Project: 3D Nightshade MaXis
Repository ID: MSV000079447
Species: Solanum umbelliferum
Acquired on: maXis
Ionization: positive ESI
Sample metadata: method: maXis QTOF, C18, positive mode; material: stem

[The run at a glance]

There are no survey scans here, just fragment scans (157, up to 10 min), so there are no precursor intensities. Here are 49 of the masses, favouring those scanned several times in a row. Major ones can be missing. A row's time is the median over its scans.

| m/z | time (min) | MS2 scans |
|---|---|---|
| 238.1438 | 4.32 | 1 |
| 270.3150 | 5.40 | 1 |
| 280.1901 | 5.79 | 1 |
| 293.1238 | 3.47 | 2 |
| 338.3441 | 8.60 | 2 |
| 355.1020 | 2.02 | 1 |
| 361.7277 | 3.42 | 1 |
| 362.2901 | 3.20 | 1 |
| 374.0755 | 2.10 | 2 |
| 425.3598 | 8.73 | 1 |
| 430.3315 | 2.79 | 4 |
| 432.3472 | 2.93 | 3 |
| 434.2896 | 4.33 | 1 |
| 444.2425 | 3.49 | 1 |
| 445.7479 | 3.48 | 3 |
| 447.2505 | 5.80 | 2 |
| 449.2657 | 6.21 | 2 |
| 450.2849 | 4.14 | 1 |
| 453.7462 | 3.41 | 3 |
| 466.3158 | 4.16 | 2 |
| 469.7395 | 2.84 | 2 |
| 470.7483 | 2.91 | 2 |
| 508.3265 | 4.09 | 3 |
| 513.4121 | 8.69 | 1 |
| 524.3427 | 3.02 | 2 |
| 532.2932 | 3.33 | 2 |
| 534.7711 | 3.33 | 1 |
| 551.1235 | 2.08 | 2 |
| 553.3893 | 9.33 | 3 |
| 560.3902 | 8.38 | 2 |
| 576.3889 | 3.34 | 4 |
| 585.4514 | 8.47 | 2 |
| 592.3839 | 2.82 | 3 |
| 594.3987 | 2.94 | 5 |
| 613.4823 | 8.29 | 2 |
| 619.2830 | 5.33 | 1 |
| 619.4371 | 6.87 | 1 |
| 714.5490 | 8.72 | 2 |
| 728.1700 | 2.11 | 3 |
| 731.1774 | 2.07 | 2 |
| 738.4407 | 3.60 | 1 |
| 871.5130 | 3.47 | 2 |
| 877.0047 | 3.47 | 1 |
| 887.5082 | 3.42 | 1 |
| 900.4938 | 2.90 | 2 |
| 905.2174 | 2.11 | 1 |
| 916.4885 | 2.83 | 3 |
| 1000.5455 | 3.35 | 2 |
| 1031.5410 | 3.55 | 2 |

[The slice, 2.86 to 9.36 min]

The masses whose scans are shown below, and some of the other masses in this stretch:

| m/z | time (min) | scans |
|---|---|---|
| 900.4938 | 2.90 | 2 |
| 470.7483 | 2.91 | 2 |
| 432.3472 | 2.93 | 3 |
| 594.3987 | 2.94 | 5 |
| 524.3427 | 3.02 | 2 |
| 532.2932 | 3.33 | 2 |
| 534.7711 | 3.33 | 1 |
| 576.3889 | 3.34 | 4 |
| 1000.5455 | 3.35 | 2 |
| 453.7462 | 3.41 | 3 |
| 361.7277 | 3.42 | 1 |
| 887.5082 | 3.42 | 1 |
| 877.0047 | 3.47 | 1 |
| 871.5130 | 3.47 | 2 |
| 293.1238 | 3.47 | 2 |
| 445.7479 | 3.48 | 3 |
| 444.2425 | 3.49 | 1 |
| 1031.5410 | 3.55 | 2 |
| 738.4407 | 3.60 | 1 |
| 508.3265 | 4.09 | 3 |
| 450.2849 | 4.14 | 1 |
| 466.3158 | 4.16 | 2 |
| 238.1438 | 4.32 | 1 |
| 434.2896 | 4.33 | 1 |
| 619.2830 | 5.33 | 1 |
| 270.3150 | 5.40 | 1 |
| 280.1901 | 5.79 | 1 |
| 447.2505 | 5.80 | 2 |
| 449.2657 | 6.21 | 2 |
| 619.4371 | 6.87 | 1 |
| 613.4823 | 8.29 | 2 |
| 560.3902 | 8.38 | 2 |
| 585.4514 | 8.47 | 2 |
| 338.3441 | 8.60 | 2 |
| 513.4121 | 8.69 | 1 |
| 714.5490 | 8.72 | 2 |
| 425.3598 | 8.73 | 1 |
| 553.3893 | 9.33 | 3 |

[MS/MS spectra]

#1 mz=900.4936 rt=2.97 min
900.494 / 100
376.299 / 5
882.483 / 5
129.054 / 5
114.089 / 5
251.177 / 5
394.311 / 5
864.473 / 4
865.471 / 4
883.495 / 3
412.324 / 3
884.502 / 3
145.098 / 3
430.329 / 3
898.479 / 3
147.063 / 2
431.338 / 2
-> Ion C45H74NO17+, likely [M+H]+ of C45H73NO17; structure open. Likely class: Steroids and steroid derivatives.
Ranked candidates for C45H73NO17 [M+H]+: Robeneoside B, CC1CCC2(NC1)OC1CC3C4CC=C5CC(OC6OC(CO)C(O)C(OC7OC(CO)C(O)C(O)C7O)C6OC6OC(C)C(O)C(O)C6O)CCC5(C)C4CC(O)C3(C)C1C2C: 0.14; CC1OC(OC2C(CO)OC(OC3CCC4(C)C(=CCC5C4CC(O)C4(C)C5CC5OC6(CCC(CO)CN6)C(C)C54)C3)C(OC3OC(C)C(O)C(O)C3O)C2O)C(O)C(O)C1O: 0.03; not listed: 0.83
Fragment ions: m/z 129.054 C6H9O3+; m/z 376.299 C27H38N+; m/z 394.311 C27H40NO+; m/z 412.324 C27H42NO2+; m/z 430.329 C27H44NO3+; m/z 431.338 C24H47O6+; m/z 864.473 C45H70NO15+; m/z 882.483 C45H72NO16+; m/z 900.494 C45H74NO17+ precursor

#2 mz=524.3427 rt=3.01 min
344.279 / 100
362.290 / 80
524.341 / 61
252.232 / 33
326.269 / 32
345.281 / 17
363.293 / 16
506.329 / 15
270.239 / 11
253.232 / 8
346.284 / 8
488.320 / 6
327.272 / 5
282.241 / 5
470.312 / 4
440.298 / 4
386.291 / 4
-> Ion C25H50NO10+, likely [M+H]+ of C25H49NO10; structure open. Likely class: Fatty Acyls.
Fragment ions: m/z 252.232 C16H30NO+; m/z 282.241 C17H32NO2+; m/z 326.269 C19H36NO3+; m/z 344.279 C19H38NO4+; m/z 362.290 C19H40NO5+; m/z 470.312 C25H44NO7+; m/z 488.320 C25H46NO8+; m/z 506.329 C25H48NO9+; m/z 524.341 C25H50NO10+ precursor

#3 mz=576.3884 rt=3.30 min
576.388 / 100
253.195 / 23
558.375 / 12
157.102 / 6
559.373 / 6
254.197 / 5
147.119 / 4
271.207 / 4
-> Ion C33H54NO7+, likely [M+H]+ of C33H53NO7; structure open. Likely class: Steroids and steroid derivatives.
Ranked candidates for C33H53NO7 [M+H]+: 3beta-{O-glucopyranosyloxy}-22alphaN-spirosol-5-ene, CC1CCC2(NC1)OC1CC3C4CC=C5CC(OC6OC(CO)C(O)C(O)C6O)CCC5(C)C4CCC3(C)C1C2C: 0.45; CC1CCC2(NC1)OC1CC3C4CC=C5CC(OC6C(O)C(O)OC(CO)C6O)CCC5(C)C4CCC3(C)C1C2C (in silico): 0.05; CC1CC(O)C2C(C)C3C(CC4C5CC=C6CC(OC7OC(CO)C(O)C(O)C7O)CCC6(C)C5CCC43C)N2C1: 0.05; not listed: 0.45
Fragment ions: m/z 157.102 C12H13+; m/z 253.195 C19H25+; m/z 271.207 C19H27O+; m/z 558.375 C33H52NO6+; m/z 576.388 C33H54NO7+ precursor

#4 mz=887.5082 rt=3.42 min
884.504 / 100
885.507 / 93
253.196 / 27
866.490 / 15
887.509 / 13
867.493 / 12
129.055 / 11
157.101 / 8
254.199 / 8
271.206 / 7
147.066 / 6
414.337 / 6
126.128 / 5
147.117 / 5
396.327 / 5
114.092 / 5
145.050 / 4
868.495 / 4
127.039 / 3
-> By mass alone: 157.101 C12H13+, 126.128 C8H16N+. No confident formula. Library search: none.

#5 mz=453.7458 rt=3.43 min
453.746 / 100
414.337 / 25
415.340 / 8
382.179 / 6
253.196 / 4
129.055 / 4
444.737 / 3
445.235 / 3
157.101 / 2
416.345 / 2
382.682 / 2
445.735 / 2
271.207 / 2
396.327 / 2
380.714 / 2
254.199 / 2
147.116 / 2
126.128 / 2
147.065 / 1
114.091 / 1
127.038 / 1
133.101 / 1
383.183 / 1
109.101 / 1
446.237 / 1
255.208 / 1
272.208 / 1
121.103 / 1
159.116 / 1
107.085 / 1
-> By mass alone: 157.101 C12H13+, 126.128 C8H16N+. No confident formula. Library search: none.

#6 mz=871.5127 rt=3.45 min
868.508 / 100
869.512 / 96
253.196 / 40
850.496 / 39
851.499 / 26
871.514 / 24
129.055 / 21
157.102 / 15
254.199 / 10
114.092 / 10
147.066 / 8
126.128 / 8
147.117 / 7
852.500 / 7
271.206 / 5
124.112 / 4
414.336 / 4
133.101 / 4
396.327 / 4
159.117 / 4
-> By mass alone: 157.102 C12H13+, 126.128 C8H16N+. No confident formula. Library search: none.

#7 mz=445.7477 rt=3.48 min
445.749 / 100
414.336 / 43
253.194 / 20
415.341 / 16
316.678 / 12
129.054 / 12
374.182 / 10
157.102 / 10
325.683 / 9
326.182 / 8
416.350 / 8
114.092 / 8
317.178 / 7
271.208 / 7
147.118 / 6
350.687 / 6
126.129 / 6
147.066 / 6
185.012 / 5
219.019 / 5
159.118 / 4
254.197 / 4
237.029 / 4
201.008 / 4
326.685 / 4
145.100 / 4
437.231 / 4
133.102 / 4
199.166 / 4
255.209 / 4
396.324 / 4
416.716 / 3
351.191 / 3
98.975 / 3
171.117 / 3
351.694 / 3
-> By mass alone: 171.117 C13H15+, 157.102 C12H13+, 133.102 C10H13+. No confident formula. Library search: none.

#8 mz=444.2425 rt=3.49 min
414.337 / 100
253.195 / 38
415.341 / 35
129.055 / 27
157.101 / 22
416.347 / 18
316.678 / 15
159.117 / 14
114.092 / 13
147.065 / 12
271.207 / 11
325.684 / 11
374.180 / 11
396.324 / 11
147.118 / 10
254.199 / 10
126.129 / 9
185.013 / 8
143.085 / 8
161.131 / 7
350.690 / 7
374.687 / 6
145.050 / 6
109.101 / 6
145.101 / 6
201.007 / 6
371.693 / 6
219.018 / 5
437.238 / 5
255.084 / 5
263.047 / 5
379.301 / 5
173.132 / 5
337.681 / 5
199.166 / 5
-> By mass alone: 159.117 C12H15+, 157.101 C12H13+, 145.101 C11H13+, 143.085 C11H11+, 126.129 C8H16N+, 114.092 C6H12NO+, 109.101 C8H13+. No confident formula. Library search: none.

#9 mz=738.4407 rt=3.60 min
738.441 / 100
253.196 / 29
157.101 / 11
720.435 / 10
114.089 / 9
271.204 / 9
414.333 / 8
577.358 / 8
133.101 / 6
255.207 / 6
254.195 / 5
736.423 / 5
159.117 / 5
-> Tentatively CC1CCC2(NC1)OC1CC3C4CC=C5CC(OC6OC(CO)C(O)C(OC7OC(CO)C(O)C(O)C7O)C6O)CCC5(C)C4CCC3(C)C1C2C or a related isomer (C39H63NO12, [M+H]+). Likely class: Steroids and steroid derivatives.
Ranked candidates for C39H63NO12 [M+H]+: CC1CCC2(NC1)OC1CC3C4CC=C5CC(OC6OC(CO)C(O)C(OC7OC(CO)C(O)C(O)C7O)C6O)CCC5(C)C4CCC3(C)C1C2C: 0.20; CC1CCC(C(C)C2C(O)CC3C4CC=C5CC(OC6OC(CO)C(OC7OC(CO)C(O)C(O)C7O)C(O)C6O)CCC5(C)C4CCC32C)=NC1: 0.08; CC1CCC2(NC1)OC1CC3C4CC=C5CC(OC6OC(CO)C(OC7OC(CO)C(O)C(O)C7O)C(O)C6O)CCC5(C)C4CCC3(C)C1C2C (in silico): 0.05; not listed: 0.67
Fragment ions: m/z 133.101 C10H13+; m/z 157.101 C12H13+; m/z 159.117 C12H15+; m/z 253.196 C19H25+; m/z 271.204 C19H27O+; m/z 577.358 C29H53O11+; m/z 720.435 C39H62NO11+; m/z 738.441 C39H64NO12+ precursor

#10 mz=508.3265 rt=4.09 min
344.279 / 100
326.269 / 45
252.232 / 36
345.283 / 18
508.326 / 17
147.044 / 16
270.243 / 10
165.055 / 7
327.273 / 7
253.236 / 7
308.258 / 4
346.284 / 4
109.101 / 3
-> Ion formula probably C28H46NO7+.
Fragment ions: m/z 147.044 C9H7O2+; m/z 165.055 C9H9O3+; m/z 252.232 C16H30NO+; m/z 270.243 C16H32NO2+; m/z 308.258 C19H34NO2+; m/z 326.269 C19H36NO3+; m/z 344.279 C19H38NO4+; m/z 508.326 C28H46NO7+ precursor

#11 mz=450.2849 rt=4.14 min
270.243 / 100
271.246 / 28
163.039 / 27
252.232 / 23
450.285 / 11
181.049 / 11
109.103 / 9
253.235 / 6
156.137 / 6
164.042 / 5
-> Ion formula probably C25H40NO6+.
Fragment ions: m/z 156.137 C9H18NO+; m/z 163.039 C9H7O3+; m/z 181.049 C9H9O4+; m/z 252.232 C16H30NO+; m/z 270.243 C16H32NO2+; m/z 450.285 C25H40NO6+ precursor

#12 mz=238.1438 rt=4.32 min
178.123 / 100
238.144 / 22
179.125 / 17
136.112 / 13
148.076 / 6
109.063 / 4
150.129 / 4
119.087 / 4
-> Ion C13H20NO3+, likely [M+H]+ of C13H19NO3; structure open.
Fragment ions: m/z 136.112 C9H14N+; m/z 148.076 C9H10NO+; m/z 178.123 C11H16NO+; m/z 238.144 C13H20NO3+ precursor

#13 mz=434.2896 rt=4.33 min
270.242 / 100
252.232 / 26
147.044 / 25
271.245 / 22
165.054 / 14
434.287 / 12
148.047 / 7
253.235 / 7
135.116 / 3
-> Ion formula probably C25H40NO5+.
Fragment ions: m/z 147.044 C9H7O2+; m/z 165.054 C9H9O3+; m/z 252.232 C16H30NO+; m/z 270.242 C16H32NO2+; m/z 434.287 C25H40NO5+ precursor

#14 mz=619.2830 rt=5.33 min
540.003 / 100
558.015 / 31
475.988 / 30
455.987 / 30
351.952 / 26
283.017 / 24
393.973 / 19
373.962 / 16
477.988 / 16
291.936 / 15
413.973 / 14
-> The ion is C27H49NaO12P+. A better scan would help confirm this. Much of the strong signal is not assigned to this ion.

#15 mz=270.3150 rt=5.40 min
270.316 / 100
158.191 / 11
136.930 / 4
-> The ion is C18H40N+. Likely class: Organonitrogen compounds.
Fragment ions: m/z 158.191 C10H24N+; m/z 270.316 C18H40N+ precursor

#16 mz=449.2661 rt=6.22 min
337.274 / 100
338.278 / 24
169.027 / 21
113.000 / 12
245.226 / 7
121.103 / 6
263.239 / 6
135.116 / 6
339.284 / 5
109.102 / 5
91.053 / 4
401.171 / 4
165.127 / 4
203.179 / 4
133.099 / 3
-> Tentatively CCCCCC=CCC=CCCCCCCCC(=O)OCC(O)COP(=O)(O)OC or a related isomer (C22H41O7P, [M+H]+). Likely class: Glycerophospholipids.
Fragment ions: m/z 109.102 C8H13+; m/z 113.000 CH6O4P+; m/z 135.116 C10H15+; m/z 169.027 C4H10O5P+; m/z 245.226 C18H29+; m/z 263.239 C18H31O+; m/z 337.274 C21H37O3+

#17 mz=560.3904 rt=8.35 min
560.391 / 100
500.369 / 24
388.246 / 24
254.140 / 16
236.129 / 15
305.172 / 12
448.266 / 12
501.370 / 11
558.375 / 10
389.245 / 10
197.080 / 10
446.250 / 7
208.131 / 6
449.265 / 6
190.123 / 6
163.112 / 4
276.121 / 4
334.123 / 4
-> Ion C31H55NNaO6+, likely [M+Na]+ of C31H55NO6; structure open.
Fragment ions: m/z 163.112 C11H15O+; m/z 190.123 C12H16NO+; m/z 197.080 C10H13O4+; m/z 208.131 C10H19NNaO2+; m/z 236.129 C13H18NO3+; m/z 254.140 C13H20NO4+; m/z 388.246 C21H35NNaO4+; m/z 446.250 C23H37NNaO6+; m/z 448.266 C23H39NNaO6+; m/z 500.369 C29H51NNaO4+; m/z 560.391 C31H55NNaO6+ precursor

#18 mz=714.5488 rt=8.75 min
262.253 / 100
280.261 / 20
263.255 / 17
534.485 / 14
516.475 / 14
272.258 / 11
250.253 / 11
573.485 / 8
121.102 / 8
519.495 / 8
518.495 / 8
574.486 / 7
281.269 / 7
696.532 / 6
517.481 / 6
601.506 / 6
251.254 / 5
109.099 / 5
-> Tentatively the lipid HexCer 34:2;O3 (C40H75NO9, [M+H]+).
Fragment ions: m/z 121.102 C9H13+; m/z 250.253 C17H32N+; m/z 262.253 C18H32N+; m/z 272.258 C16H34NO2+; m/z 280.261 C18H34NO+; m/z 518.495 C34H64NO2+; m/z 519.495 C38H63+; m/z 534.485 C34H64NO3+; m/z 573.485 C37H65O4+; m/z 601.506 C35H69O7+

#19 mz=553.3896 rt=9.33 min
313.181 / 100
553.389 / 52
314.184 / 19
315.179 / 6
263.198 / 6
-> Ion C30H58NaO5S+, likely [M+Na]+ of C30H58O5S; structure open.
Ranked candidates for C30H58O5S [M+Na]+: Didodecyl 3,3'-sulphinylbispropionate, CCCCCCCCCCCCOC(=O)CC[S+]([O-])CCC(=O)OCCCCCCCCCCCC: 0.37; not listed: 0.63
Fragment ions: m/z 263.198 C15H28NaO2+; m/z 553.389 C30H58NaO5S+ precursor

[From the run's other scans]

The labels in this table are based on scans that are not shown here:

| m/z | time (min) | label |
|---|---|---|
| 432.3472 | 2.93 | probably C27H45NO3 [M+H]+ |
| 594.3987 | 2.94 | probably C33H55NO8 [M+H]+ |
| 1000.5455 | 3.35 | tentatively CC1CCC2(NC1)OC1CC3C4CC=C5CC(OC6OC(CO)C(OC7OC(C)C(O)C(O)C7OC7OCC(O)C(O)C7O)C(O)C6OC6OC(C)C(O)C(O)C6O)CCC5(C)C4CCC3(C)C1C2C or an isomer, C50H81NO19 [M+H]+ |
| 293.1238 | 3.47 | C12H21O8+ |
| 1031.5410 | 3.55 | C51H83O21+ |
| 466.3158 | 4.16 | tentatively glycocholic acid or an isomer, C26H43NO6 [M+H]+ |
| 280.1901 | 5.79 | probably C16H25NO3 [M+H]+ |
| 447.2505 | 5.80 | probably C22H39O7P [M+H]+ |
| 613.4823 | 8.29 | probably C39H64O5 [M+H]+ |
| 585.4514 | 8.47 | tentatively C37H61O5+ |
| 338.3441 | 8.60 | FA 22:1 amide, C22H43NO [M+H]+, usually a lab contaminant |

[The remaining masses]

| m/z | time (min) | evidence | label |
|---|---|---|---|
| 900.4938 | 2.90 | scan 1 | probably C45H73NO17 [M+H]+ |
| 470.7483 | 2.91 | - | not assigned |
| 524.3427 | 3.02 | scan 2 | probably C25H49NO10 [M+H]+ |
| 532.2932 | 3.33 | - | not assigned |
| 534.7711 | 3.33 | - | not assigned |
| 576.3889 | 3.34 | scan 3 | probably C33H53NO7 [M+H]+ |
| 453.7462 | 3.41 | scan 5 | not assigned |
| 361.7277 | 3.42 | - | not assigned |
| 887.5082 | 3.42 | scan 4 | not assigned |
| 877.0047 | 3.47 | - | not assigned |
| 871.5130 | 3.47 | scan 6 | not assigned |
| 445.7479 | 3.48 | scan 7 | not assigned |
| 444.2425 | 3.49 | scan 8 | not assigned |
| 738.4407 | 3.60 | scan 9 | tentatively CC1CCC2(NC1)OC1CC3C4CC=C5CC(OC6OC(CO)C(O)C(OC7OC(CO)C(O)C(O)C7O)C6O)CCC5(C)C4CCC3(C)C1C2C or an isomer, C39H63NO12 [M+H]+ |
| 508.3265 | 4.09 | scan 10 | tentatively C28H46NO7+ |
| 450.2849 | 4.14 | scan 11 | tentatively C25H40NO6+ |
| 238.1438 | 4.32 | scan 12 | probably C13H19NO3 [M+H]+ |
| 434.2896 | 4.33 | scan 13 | tentatively C25H40NO5+ |
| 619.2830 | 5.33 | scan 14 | probably C27H49NaO12P+ (the spectrum may be mixed) |
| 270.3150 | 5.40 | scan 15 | C18H40N+ |
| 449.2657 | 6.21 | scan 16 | tentatively CCCCCC=CCC=CCCCCCCCC(=O)OCC(O)COP(=O)(O)OC or an isomer, C22H41O7P [M+H]+ |
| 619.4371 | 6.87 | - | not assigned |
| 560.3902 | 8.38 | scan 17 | probably C31H55NO6 [M+Na]+ |
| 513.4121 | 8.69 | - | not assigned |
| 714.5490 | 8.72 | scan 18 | tentatively HexCer 34:2;O3, C40H75NO9 [M+H]+ |
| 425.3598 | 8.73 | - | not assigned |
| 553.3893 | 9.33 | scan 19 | probably C30H58O5S [M+Na]+ |